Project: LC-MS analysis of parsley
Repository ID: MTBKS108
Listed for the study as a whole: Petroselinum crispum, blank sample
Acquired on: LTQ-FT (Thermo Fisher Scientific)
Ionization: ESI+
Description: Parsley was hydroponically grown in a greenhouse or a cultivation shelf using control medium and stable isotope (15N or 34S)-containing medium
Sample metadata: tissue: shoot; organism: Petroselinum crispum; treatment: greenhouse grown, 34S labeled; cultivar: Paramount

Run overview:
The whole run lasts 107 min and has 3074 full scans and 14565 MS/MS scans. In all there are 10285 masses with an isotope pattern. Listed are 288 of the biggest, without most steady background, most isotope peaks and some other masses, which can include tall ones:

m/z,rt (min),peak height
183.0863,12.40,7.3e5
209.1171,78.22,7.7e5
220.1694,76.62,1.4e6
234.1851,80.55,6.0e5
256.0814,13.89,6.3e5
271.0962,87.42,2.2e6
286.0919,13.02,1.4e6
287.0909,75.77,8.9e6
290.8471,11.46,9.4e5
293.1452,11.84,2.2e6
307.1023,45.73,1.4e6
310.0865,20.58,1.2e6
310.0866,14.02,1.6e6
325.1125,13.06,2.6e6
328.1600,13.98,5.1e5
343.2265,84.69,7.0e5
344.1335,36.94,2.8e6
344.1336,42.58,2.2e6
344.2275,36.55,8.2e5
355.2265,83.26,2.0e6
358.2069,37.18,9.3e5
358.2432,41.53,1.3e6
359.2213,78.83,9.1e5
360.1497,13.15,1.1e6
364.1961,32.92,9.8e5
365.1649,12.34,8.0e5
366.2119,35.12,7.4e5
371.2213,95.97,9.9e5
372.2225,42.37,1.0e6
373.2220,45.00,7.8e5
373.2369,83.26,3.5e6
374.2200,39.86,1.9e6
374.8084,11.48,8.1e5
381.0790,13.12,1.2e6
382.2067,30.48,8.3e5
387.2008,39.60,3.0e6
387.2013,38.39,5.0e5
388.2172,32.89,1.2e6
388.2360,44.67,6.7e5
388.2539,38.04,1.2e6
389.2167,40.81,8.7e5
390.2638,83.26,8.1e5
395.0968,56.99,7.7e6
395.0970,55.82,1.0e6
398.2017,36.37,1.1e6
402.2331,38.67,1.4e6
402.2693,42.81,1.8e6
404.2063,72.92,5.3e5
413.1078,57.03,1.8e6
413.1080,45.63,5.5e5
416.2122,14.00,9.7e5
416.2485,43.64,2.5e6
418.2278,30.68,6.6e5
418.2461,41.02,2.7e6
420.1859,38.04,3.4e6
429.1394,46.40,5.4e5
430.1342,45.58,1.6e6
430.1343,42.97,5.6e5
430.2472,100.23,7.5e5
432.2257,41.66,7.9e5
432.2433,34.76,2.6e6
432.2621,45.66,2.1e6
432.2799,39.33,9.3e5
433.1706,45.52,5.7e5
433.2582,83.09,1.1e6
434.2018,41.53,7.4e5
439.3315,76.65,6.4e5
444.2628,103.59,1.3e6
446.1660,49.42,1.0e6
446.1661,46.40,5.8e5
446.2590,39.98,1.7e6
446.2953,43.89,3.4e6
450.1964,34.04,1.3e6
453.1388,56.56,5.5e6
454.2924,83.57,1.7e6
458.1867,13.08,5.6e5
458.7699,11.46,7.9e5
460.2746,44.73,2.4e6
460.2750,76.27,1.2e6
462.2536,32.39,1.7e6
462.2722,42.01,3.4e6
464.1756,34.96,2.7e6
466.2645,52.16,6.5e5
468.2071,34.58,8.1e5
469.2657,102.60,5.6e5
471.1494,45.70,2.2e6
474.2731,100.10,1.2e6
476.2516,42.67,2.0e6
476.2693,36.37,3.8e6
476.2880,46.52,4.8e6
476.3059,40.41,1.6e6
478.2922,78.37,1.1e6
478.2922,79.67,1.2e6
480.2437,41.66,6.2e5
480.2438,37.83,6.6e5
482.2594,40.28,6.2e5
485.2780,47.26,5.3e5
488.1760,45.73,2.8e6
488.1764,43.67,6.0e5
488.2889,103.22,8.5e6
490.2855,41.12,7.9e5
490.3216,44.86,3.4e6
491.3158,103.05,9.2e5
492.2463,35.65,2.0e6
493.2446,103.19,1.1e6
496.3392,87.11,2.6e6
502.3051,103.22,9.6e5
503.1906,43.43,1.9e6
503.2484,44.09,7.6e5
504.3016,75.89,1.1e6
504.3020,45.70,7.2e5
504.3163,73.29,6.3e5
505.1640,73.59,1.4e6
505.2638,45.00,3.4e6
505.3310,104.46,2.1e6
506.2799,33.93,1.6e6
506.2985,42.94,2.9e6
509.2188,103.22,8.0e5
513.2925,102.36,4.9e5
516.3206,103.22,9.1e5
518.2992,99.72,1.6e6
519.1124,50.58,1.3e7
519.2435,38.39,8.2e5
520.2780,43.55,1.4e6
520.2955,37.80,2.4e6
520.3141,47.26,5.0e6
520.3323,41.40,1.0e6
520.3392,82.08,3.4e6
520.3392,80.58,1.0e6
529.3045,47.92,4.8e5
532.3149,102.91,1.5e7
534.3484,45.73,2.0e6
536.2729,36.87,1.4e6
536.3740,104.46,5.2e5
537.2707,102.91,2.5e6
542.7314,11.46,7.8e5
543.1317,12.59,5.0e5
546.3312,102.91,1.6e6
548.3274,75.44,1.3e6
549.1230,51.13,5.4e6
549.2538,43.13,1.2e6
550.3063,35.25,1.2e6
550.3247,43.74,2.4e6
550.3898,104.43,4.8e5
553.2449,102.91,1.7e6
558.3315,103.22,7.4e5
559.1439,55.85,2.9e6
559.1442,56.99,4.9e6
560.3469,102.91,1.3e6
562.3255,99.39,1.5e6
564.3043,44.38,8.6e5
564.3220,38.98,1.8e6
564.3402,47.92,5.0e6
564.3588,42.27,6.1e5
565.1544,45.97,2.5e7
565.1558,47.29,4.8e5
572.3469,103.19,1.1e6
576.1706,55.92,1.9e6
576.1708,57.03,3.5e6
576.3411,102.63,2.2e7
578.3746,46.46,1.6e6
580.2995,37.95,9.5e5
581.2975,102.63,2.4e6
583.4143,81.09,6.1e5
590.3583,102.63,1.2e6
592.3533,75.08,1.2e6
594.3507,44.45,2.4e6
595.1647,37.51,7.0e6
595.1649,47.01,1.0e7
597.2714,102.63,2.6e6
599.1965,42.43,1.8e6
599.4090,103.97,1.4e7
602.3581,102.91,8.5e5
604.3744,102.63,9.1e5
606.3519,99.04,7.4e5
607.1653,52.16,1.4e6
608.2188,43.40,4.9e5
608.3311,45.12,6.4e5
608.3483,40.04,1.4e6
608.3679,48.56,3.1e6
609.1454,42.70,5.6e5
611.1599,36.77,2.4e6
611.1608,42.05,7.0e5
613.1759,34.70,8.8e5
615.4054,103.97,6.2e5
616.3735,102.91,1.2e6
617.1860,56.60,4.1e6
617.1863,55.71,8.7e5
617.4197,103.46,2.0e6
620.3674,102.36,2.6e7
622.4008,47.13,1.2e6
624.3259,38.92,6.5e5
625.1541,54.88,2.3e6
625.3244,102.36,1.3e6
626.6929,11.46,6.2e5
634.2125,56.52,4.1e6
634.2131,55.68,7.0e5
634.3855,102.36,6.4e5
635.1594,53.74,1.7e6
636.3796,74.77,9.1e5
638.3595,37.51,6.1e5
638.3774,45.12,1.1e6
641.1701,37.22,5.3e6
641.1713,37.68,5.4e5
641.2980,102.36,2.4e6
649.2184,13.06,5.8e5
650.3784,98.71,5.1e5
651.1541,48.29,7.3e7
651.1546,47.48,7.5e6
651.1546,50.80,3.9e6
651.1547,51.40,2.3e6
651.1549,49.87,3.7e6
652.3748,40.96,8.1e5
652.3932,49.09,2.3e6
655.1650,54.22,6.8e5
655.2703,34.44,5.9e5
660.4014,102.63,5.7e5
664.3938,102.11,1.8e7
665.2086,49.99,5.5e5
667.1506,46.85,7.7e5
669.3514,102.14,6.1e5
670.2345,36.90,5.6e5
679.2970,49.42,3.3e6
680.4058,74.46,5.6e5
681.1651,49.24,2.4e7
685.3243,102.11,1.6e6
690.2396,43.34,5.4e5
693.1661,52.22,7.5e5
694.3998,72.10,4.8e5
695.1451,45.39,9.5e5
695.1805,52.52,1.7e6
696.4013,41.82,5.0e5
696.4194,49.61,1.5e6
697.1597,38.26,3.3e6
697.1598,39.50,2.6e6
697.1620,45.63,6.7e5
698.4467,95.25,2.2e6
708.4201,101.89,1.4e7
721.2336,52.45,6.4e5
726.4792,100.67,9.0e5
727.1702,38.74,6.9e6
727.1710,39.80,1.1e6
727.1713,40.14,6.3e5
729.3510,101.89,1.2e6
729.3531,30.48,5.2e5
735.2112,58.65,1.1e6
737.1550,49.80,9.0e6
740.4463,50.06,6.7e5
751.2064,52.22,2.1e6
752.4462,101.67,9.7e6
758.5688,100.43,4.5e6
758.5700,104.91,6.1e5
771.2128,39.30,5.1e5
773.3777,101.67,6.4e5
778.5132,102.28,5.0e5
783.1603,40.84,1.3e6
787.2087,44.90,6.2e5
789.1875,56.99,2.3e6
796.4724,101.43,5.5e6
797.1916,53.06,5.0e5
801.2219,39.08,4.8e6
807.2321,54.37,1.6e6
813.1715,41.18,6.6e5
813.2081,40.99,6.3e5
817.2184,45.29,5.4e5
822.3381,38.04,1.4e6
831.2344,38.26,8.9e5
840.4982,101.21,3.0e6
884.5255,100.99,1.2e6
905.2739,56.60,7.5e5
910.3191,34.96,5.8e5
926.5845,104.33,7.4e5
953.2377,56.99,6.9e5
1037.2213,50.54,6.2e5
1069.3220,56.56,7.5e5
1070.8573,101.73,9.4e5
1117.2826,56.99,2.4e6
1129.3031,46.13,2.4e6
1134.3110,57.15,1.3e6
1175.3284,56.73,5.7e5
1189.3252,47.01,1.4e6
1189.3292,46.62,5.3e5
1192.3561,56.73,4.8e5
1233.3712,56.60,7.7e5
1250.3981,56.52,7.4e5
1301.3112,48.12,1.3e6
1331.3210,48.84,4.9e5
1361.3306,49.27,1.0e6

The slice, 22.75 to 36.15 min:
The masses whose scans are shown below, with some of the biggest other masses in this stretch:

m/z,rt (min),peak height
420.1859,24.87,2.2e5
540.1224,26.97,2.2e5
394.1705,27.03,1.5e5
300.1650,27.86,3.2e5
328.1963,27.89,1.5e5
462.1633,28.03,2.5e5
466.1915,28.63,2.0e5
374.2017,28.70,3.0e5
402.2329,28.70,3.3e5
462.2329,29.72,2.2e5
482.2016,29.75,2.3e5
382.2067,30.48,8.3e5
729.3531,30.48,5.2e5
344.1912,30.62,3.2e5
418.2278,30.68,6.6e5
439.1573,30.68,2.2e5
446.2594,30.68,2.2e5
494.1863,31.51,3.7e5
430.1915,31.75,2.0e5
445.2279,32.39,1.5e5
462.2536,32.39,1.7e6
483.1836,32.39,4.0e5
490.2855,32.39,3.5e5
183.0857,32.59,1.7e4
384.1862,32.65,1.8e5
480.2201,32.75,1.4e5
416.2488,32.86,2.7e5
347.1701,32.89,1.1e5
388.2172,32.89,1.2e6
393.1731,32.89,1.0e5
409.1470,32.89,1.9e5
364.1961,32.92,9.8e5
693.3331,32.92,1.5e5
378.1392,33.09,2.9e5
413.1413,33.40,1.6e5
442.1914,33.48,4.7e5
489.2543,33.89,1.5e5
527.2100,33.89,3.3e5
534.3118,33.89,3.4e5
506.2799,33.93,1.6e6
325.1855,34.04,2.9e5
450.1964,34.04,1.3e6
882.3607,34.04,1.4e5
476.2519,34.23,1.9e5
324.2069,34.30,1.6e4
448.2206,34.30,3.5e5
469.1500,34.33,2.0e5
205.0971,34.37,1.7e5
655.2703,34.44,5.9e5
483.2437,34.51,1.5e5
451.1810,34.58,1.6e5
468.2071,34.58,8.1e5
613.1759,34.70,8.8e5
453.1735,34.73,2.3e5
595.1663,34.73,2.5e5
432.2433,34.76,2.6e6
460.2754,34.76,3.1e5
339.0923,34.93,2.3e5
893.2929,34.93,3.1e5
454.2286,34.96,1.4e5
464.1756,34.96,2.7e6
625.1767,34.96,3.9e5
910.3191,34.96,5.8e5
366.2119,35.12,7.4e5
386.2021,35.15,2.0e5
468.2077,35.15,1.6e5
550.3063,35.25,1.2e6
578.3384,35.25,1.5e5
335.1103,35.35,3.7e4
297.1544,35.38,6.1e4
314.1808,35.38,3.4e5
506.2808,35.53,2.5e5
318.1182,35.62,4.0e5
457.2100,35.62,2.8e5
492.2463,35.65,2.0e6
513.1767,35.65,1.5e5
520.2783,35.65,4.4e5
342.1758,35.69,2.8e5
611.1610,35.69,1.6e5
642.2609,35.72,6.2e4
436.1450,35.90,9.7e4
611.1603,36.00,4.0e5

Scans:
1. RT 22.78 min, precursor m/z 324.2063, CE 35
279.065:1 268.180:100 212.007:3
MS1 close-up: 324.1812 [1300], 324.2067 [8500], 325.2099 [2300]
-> Tentative composition C20H26N3O+. Confidence 0.68.

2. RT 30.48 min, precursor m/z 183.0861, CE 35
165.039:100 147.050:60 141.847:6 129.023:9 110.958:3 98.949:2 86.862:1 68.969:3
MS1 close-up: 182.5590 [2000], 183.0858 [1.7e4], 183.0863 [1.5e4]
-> Tentative composition C6H15O6+. Much of the strong signal is not assigned to this ion. The spectrum may be mixed.

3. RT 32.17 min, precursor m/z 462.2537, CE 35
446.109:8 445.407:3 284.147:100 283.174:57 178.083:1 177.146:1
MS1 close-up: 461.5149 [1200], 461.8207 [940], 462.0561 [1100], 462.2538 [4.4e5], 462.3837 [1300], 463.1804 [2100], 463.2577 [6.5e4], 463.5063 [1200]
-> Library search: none. Ranked ion formulas (unconfirmed): C18H40NO12+ 0.32.

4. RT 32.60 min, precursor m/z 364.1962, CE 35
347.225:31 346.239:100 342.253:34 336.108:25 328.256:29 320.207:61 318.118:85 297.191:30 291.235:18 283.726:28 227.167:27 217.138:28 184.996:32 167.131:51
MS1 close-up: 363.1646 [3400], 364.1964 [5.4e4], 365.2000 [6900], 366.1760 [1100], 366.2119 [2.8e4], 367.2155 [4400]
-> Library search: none. No confident formula. Neutral losses: CO2 to 320.207.

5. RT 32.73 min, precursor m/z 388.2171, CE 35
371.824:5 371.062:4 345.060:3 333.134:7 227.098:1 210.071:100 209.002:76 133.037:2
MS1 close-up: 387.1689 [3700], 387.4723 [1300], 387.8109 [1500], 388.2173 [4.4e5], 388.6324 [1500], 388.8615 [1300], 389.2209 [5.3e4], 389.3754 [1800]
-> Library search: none. Ranked ion formulas (unconfirmed): C18H35N3O2PS+ 0.18.

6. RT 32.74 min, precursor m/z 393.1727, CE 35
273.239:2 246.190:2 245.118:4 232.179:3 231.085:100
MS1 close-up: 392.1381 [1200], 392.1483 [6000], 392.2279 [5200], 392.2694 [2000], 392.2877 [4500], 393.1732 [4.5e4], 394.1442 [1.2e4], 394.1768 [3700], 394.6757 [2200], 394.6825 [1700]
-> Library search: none. No confident formula.

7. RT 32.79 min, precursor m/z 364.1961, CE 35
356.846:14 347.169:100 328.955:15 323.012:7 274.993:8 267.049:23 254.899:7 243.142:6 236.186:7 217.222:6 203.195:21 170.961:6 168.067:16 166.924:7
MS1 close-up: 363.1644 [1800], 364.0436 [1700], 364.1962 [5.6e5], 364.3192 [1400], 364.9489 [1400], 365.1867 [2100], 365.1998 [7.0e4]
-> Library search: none. Ranked ion formulas (unconfirmed): C16H30NO8+ 0.10. Neutral losses: NH3 to 347.169.

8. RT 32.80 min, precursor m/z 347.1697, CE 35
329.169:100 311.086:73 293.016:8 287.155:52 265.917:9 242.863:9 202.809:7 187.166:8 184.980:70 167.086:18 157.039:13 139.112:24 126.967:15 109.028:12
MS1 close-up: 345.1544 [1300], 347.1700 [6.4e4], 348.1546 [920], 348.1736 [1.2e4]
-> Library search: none. No confident formula.

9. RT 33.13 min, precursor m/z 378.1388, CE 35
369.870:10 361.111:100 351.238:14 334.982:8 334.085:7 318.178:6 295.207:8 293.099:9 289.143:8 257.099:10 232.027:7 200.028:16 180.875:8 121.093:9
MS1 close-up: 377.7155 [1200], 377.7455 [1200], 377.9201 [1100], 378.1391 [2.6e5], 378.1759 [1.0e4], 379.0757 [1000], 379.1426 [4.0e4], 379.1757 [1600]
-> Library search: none. No confident formula.

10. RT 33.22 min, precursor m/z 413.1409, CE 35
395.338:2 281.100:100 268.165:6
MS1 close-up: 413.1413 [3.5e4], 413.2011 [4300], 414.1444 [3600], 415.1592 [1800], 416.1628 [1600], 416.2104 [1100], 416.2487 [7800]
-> Tentatively N6-Threonylcarbamoyladenosine, CC(O)C(NC(=O)Nc1ncnc2c1ncn2C1OC(CO)C(O)C1O)C(=O)O (C15H20N6O8, [M+H]+). Confidence 0.65.
Ranked candidates for C15H20N6O8 [M+H]+: N6-Threonylcarbamoyladenosine, CC(O)C(NC(=O)Nc1ncnc2c1ncn2C1OC(CO)C(O)C1O)C(=O)O (0.65); something else (0.35)

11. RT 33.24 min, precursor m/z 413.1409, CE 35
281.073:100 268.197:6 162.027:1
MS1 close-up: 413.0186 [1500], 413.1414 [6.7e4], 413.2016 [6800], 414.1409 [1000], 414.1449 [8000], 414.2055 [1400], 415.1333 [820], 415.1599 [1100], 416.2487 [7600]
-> Tentatively N6-Threonylcarbamoyladenosine, CC(O)C(NC(=O)Nc1ncnc2c1ncn2C1OC(CO)C(O)C1O)C(=O)O (C15H20N6O8, [M+H]+). This scan alone may not settle the call. Confidence 0.61.
Ranked candidates for C15H20N6O8 [M+H]+: N6-Threonylcarbamoyladenosine, CC(O)C(NC(=O)Nc1ncnc2c1ncn2C1OC(CO)C(O)C1O)C(=O)O (0.61); something else (0.39)

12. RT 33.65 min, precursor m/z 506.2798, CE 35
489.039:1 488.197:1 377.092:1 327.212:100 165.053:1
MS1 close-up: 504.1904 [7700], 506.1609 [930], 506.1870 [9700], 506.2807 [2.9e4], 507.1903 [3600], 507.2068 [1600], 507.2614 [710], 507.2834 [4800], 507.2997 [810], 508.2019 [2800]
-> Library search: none. Ranked ion formulas (unconfirmed): C33H36N3O2+ 0.44.

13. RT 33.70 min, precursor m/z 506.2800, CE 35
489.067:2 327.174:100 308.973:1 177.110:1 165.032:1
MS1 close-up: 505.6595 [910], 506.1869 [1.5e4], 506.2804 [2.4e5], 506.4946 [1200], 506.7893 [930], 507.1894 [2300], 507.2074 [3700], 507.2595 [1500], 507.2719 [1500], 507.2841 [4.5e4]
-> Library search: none. Ranked ion formulas (unconfirmed): C33H36N3O2+ 0.44.

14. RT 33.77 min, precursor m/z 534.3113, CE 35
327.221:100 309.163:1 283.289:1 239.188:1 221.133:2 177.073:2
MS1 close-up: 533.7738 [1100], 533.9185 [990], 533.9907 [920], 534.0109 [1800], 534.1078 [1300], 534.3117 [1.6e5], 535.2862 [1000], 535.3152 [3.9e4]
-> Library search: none. No confident formula.

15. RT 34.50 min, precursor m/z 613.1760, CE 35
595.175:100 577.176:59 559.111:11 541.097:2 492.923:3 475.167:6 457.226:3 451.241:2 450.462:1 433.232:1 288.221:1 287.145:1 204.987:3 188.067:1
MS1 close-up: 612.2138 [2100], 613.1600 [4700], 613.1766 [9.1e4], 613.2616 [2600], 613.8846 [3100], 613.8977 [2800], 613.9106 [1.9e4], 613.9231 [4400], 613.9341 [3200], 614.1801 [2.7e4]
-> Tentative composition C27H33O16+. This ion alone may not settle the call. Much of the strong signal is not assigned to this ion.

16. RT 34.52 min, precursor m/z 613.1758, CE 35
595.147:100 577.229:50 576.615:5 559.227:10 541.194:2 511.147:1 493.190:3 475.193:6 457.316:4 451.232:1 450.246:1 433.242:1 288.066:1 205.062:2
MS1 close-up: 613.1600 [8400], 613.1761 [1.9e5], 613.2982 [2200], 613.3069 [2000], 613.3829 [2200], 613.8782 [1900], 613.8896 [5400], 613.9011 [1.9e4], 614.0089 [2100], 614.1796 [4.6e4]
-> Tentative composition C27H33O16+. This ion alone may not settle the call. Much of the strong signal is not assigned to this ion.

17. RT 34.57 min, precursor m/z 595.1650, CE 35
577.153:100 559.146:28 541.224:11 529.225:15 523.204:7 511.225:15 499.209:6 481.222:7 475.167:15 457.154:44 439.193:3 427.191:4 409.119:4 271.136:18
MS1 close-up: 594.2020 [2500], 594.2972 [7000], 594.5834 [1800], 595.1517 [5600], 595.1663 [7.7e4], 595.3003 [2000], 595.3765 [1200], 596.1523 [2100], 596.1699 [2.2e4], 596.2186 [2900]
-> Tentative composition C27H31O15+.

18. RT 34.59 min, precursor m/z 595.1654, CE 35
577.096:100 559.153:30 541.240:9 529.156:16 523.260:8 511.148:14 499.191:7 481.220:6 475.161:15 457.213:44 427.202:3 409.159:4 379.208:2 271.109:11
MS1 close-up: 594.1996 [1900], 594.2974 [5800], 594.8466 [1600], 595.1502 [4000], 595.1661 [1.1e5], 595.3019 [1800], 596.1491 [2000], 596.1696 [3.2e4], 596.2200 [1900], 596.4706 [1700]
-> Tentative composition C27H31O15+. This scan alone may not settle the call. Much of the strong signal is not assigned to this ion.

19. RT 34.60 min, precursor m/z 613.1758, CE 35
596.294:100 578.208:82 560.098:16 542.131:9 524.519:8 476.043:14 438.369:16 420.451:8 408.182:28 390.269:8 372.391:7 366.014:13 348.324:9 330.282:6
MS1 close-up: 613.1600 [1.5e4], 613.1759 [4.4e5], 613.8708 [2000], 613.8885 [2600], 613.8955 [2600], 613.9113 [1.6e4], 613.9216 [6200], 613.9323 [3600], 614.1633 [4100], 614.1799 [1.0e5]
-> Tentative composition C27H33O16+. This ion alone may not settle the call. Much of the strong signal is not assigned to this ion.

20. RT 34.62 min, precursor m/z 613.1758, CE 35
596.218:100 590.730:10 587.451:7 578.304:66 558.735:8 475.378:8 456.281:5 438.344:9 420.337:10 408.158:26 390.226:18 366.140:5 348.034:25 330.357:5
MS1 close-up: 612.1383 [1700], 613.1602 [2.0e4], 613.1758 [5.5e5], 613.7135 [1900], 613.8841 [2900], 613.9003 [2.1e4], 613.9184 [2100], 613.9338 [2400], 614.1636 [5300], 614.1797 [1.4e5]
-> Tentative composition C27H33O16+. This ion alone may not settle the call. Much of the strong signal is not assigned to this ion.

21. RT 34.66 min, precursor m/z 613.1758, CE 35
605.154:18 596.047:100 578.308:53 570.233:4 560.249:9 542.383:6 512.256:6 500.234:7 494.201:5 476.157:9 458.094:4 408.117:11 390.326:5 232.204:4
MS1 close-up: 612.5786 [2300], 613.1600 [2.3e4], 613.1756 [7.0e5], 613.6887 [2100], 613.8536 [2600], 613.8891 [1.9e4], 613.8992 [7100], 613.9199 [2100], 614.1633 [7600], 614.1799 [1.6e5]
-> Tentative composition C27H33O16+. This ion alone may not settle the call. Much of the strong signal is not assigned to this ion.

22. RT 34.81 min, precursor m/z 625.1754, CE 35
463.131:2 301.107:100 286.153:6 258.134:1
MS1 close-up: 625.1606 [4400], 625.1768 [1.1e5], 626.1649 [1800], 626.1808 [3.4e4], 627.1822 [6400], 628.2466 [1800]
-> Tentative composition C28H33O16+. Confidence 0.66.

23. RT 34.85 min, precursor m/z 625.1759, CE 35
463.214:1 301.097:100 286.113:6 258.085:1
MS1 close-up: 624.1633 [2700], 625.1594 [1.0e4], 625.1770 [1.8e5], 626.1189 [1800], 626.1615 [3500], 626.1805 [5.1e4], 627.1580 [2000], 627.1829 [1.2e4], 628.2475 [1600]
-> The ion is C28H33O16+. This scan alone may not settle the call. Much of the strong signal is not assigned to this ion.

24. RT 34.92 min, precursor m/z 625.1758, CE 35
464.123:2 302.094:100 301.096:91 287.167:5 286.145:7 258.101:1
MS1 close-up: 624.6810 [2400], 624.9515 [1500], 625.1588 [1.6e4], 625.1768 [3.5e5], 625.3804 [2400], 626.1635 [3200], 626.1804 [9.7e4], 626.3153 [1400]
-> [M]+ of C28H33O16; a weak lead is Peonidin-3,5-O-di-beta-glucoside, COc1cc(-c2[o+]c3cc(O)cc(OC4OC(CO)C(O)C(O)C4O)c3cc2OC2OC(CO)C(O)C(O)C2O)ccc1O or something close to it. This scan alone may not settle the call. Confidence 0.57.
Ranked candidates for C28H33O16 [M]+: Peonidin-3,5-O-di-beta-glucoside, COc1cc(-c2[o+]c3cc(O)cc(OC4OC(CO)C(O)C(O)C4O)c3cc2OC2OC(CO)C(O)C(O)C2O)ccc1O (0.15); COc1cc(-c2[o+]c3cc(O)cc(O)c3cc2OC2OC(CO)C(O)C(O)C2OC2OC(CO)C(O)C(O)C2O)ccc1O (0.04); COc1cc(-c2[o+]c3cc(O)cc(O)c3cc2OC2OC(COC3OC(CO)C(O)C(O)C3O)C(O)C(O)C2O)ccc1O (0.04); COc1cc(-c2[o+]c3cc(O)cc(O)c3cc2OC2OC(CO)C(OC3OC(CO)C(O)C(O)C3O)C(O)C2O)ccc1O (0.03); something else (0.74)

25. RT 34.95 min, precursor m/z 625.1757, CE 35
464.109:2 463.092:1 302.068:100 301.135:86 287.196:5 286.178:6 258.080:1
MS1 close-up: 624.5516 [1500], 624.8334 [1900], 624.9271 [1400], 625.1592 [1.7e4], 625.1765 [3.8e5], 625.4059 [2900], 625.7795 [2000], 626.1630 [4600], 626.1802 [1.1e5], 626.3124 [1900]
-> The ion is C28H33O16+. This scan alone may not settle the call. Much of the strong signal is not assigned to this ion.

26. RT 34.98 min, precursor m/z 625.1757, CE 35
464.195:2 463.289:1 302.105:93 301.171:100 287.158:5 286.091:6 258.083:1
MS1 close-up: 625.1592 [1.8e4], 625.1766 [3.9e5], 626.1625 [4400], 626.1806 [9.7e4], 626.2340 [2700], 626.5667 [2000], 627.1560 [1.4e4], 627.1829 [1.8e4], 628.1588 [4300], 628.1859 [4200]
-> The ion is C28H33O16+. This scan alone may not settle the call. Much of the strong signal is not assigned to this ion.

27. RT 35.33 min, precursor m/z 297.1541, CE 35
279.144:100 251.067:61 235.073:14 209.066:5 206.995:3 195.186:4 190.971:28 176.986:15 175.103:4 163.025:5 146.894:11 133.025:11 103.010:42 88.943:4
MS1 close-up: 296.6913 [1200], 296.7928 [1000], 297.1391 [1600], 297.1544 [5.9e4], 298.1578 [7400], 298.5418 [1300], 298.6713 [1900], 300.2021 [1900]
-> Tentative composition C12H25O8+. Much of the strong signal is not assigned to this ion.

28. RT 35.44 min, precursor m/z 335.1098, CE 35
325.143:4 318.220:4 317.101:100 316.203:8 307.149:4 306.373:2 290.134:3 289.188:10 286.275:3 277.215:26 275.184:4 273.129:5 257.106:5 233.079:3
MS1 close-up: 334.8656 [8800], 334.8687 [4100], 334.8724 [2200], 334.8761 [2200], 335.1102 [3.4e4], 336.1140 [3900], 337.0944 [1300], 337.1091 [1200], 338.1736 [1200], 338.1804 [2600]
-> Comes out with scan 27, and together they fit one molecule, C12H24O8, as [M+H]+ there and [M+K]+ here. Without that clue: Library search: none. Ranked ion formulas (unconfirmed): C10H24O10P+ 0.34.

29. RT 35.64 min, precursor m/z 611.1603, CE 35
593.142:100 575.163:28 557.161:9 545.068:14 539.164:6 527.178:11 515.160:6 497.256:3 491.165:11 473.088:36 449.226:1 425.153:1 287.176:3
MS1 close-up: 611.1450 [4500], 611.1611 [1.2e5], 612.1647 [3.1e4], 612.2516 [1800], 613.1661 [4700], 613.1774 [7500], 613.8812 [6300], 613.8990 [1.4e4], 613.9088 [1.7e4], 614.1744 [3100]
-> Tentative composition C27H31O16+. This scan alone may not settle the call.

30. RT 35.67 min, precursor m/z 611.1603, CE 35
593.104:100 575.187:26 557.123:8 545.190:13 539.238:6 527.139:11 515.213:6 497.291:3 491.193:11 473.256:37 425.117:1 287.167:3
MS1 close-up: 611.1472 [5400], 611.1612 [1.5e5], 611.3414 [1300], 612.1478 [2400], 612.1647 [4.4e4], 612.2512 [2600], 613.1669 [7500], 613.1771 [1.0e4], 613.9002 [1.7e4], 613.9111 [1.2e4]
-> Tentative composition C27H31O16+. Much of the strong signal is not assigned to this ion.

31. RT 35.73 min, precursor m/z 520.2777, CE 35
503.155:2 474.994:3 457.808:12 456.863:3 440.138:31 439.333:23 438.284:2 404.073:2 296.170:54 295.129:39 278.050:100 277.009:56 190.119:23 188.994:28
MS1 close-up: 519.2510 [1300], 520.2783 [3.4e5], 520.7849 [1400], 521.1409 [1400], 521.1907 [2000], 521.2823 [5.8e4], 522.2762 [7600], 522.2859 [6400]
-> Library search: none. Ranked ion formulas (unconfirmed): C23H43N3O8P+ 0.26.

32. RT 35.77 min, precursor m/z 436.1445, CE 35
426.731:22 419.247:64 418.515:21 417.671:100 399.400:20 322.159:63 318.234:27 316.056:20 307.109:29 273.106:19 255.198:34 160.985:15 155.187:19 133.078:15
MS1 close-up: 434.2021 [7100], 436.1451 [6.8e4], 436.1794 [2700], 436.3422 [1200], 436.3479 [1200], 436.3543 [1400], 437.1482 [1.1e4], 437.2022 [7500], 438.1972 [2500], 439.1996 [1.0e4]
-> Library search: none. No confident formula.

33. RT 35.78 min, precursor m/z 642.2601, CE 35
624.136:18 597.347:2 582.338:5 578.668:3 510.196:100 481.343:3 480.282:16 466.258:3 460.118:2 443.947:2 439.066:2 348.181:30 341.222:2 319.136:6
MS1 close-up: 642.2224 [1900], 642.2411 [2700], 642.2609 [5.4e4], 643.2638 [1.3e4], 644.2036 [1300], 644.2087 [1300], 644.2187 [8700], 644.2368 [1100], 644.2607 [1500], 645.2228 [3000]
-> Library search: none. Ranked ion formulas (unconfirmed): C26H44NO17+ 0.61.

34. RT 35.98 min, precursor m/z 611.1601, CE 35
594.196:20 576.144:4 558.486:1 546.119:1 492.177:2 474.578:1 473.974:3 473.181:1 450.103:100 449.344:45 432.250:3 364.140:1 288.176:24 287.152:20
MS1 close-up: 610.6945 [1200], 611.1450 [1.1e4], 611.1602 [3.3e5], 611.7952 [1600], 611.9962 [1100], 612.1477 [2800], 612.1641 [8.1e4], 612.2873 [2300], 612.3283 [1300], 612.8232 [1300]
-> The ion is C27H31O16+. This scan alone may not settle the call. Much of the strong signal is not assigned to this ion.

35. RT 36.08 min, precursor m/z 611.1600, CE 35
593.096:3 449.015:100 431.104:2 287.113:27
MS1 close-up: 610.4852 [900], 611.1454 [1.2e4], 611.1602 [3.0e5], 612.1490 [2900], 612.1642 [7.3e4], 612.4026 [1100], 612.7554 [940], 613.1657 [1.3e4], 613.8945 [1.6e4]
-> The ion is C27H31O16+. This scan alone may not settle the call. Much of the strong signal is not assigned to this ion.

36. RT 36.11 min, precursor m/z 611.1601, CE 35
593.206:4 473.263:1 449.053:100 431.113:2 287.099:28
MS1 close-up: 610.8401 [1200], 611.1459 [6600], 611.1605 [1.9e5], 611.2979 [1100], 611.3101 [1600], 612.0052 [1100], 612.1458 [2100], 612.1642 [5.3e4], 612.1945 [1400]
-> The ion is C27H31O16+. This scan alone may not settle the call.

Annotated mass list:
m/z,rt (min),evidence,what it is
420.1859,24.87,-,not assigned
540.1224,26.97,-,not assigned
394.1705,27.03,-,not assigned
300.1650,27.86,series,"probably an ethoxylated polymer, in a series 44.026 Da apart in neutral mass"
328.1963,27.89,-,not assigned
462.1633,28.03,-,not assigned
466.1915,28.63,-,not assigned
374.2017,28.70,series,"probably an ethoxylated polymer, in a series 44.026 Da apart in neutral mass"
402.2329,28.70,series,"probably an ethoxylated polymer, in a series 44.026 Da apart in neutral mass"
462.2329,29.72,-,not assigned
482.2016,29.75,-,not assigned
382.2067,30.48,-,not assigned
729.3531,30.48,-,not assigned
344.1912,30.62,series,"probably an ethoxylated polymer, in a series 44.026 Da apart in neutral mass"
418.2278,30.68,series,"probably an ethoxylated polymer, in a series 44.026 Da apart in neutral mass"
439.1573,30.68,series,"probably an ethoxylated polymer, in a series 44.026 Da apart in neutral mass"
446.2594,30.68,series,"probably an ethoxylated polymer, in a series 44.026 Da apart in neutral mass"
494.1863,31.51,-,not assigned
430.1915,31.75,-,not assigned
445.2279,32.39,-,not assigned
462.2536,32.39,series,"probably an ethoxylated polymer, in a series 44.026 Da apart in neutral mass"
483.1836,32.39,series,"probably an ethoxylated polymer, in a series 44.026 Da apart in neutral mass"
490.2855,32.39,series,"probably an ethoxylated polymer, in a series 44.026 Da apart in neutral mass"
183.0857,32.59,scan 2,tentatively C6H15O6+ (the spectrum may be mixed)
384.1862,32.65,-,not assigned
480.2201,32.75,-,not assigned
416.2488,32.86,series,"probably an ethoxylated polymer, in a series 44.026 Da apart in neutral mass"
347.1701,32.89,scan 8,not assigned
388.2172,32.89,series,"probably an ethoxylated polymer, in a series 44.026 Da apart in neutral mass"
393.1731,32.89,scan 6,not assigned
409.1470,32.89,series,"probably an ethoxylated polymer, in a series 44.026 Da apart in neutral mass"
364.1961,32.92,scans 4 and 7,not assigned
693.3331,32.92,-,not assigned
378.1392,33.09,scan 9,not assigned
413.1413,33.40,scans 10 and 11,"tentatively N6-Threonylcarbamoyladenosine, C15H20N6O8 [M+H]+"
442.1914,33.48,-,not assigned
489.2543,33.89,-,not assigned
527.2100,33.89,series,"probably an ethoxylated polymer, in a series 44.026 Da apart in neutral mass"
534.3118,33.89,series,"probably an ethoxylated polymer, in a series 44.026 Da apart in neutral mass"
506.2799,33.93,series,"probably an ethoxylated polymer, in a series 44.026 Da apart in neutral mass"
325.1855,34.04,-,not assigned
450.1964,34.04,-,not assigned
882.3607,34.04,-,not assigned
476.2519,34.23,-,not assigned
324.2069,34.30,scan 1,tentatively C20H26N3O+
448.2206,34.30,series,"probably an ethoxylated polymer, in a series 44.026 Da apart in neutral mass"
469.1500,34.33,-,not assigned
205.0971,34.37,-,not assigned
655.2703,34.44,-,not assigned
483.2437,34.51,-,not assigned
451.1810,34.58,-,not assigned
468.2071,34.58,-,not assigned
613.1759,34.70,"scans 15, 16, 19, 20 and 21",tentatively C27H33O16+ (the spectrum may be mixed)
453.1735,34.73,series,"probably an ethoxylated polymer, in a series 44.026 Da apart in neutral mass"
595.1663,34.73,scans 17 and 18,tentatively C27H31O15+
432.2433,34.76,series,"probably an ethoxylated polymer, in a series 44.026 Da apart in neutral mass"
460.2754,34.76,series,"probably an ethoxylated polymer, in a series 44.026 Da apart in neutral mass"
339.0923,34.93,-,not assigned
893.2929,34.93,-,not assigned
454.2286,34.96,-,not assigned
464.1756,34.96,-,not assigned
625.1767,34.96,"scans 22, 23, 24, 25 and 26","tentatively Peonidin-3,5-O-di-beta-glucoside or an isomer, C28H33O16 [M]+"
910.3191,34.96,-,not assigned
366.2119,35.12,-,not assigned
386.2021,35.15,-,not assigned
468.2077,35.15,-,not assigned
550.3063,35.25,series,"probably an ethoxylated polymer, in a series 44.026 Da apart in neutral mass"
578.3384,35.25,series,"probably an ethoxylated polymer, in a series 44.026 Da apart in neutral mass"
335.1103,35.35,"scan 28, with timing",probably [M+K]+ of the molecule that gives 297.1544 (tentatively C12H24O8)
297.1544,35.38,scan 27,"tentatively C12H25O8+ (the spectrum may be mixed), which with 314.1808 and 335.1103 fits [M+H]+ of C12H24O8"
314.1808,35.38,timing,probably [M+NH4]+ of the molecule that gives 297.1544 (tentatively C12H24O8)
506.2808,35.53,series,"probably an ethoxylated polymer, in a series 44.026 Da apart in neutral mass"
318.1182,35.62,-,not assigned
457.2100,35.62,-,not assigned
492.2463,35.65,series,"probably an ethoxylated polymer, in a series 44.026 Da apart in neutral mass"
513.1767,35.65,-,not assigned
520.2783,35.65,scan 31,not assigned
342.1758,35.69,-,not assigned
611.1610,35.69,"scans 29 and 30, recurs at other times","tentatively C27H31O16+ (perhaps background, or a peak's tail)"
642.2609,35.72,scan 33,not assigned
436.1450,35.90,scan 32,not assigned
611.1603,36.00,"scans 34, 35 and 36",probably C27H31O16+ (the spectrum may be mixed)

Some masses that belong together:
- At 35.38 min, 3 masses probably come from one molecule, C12H24O8: 297.1544 [M+H]+, 314.1808 [M+NH4]+ and 335.1103 [M+K]+.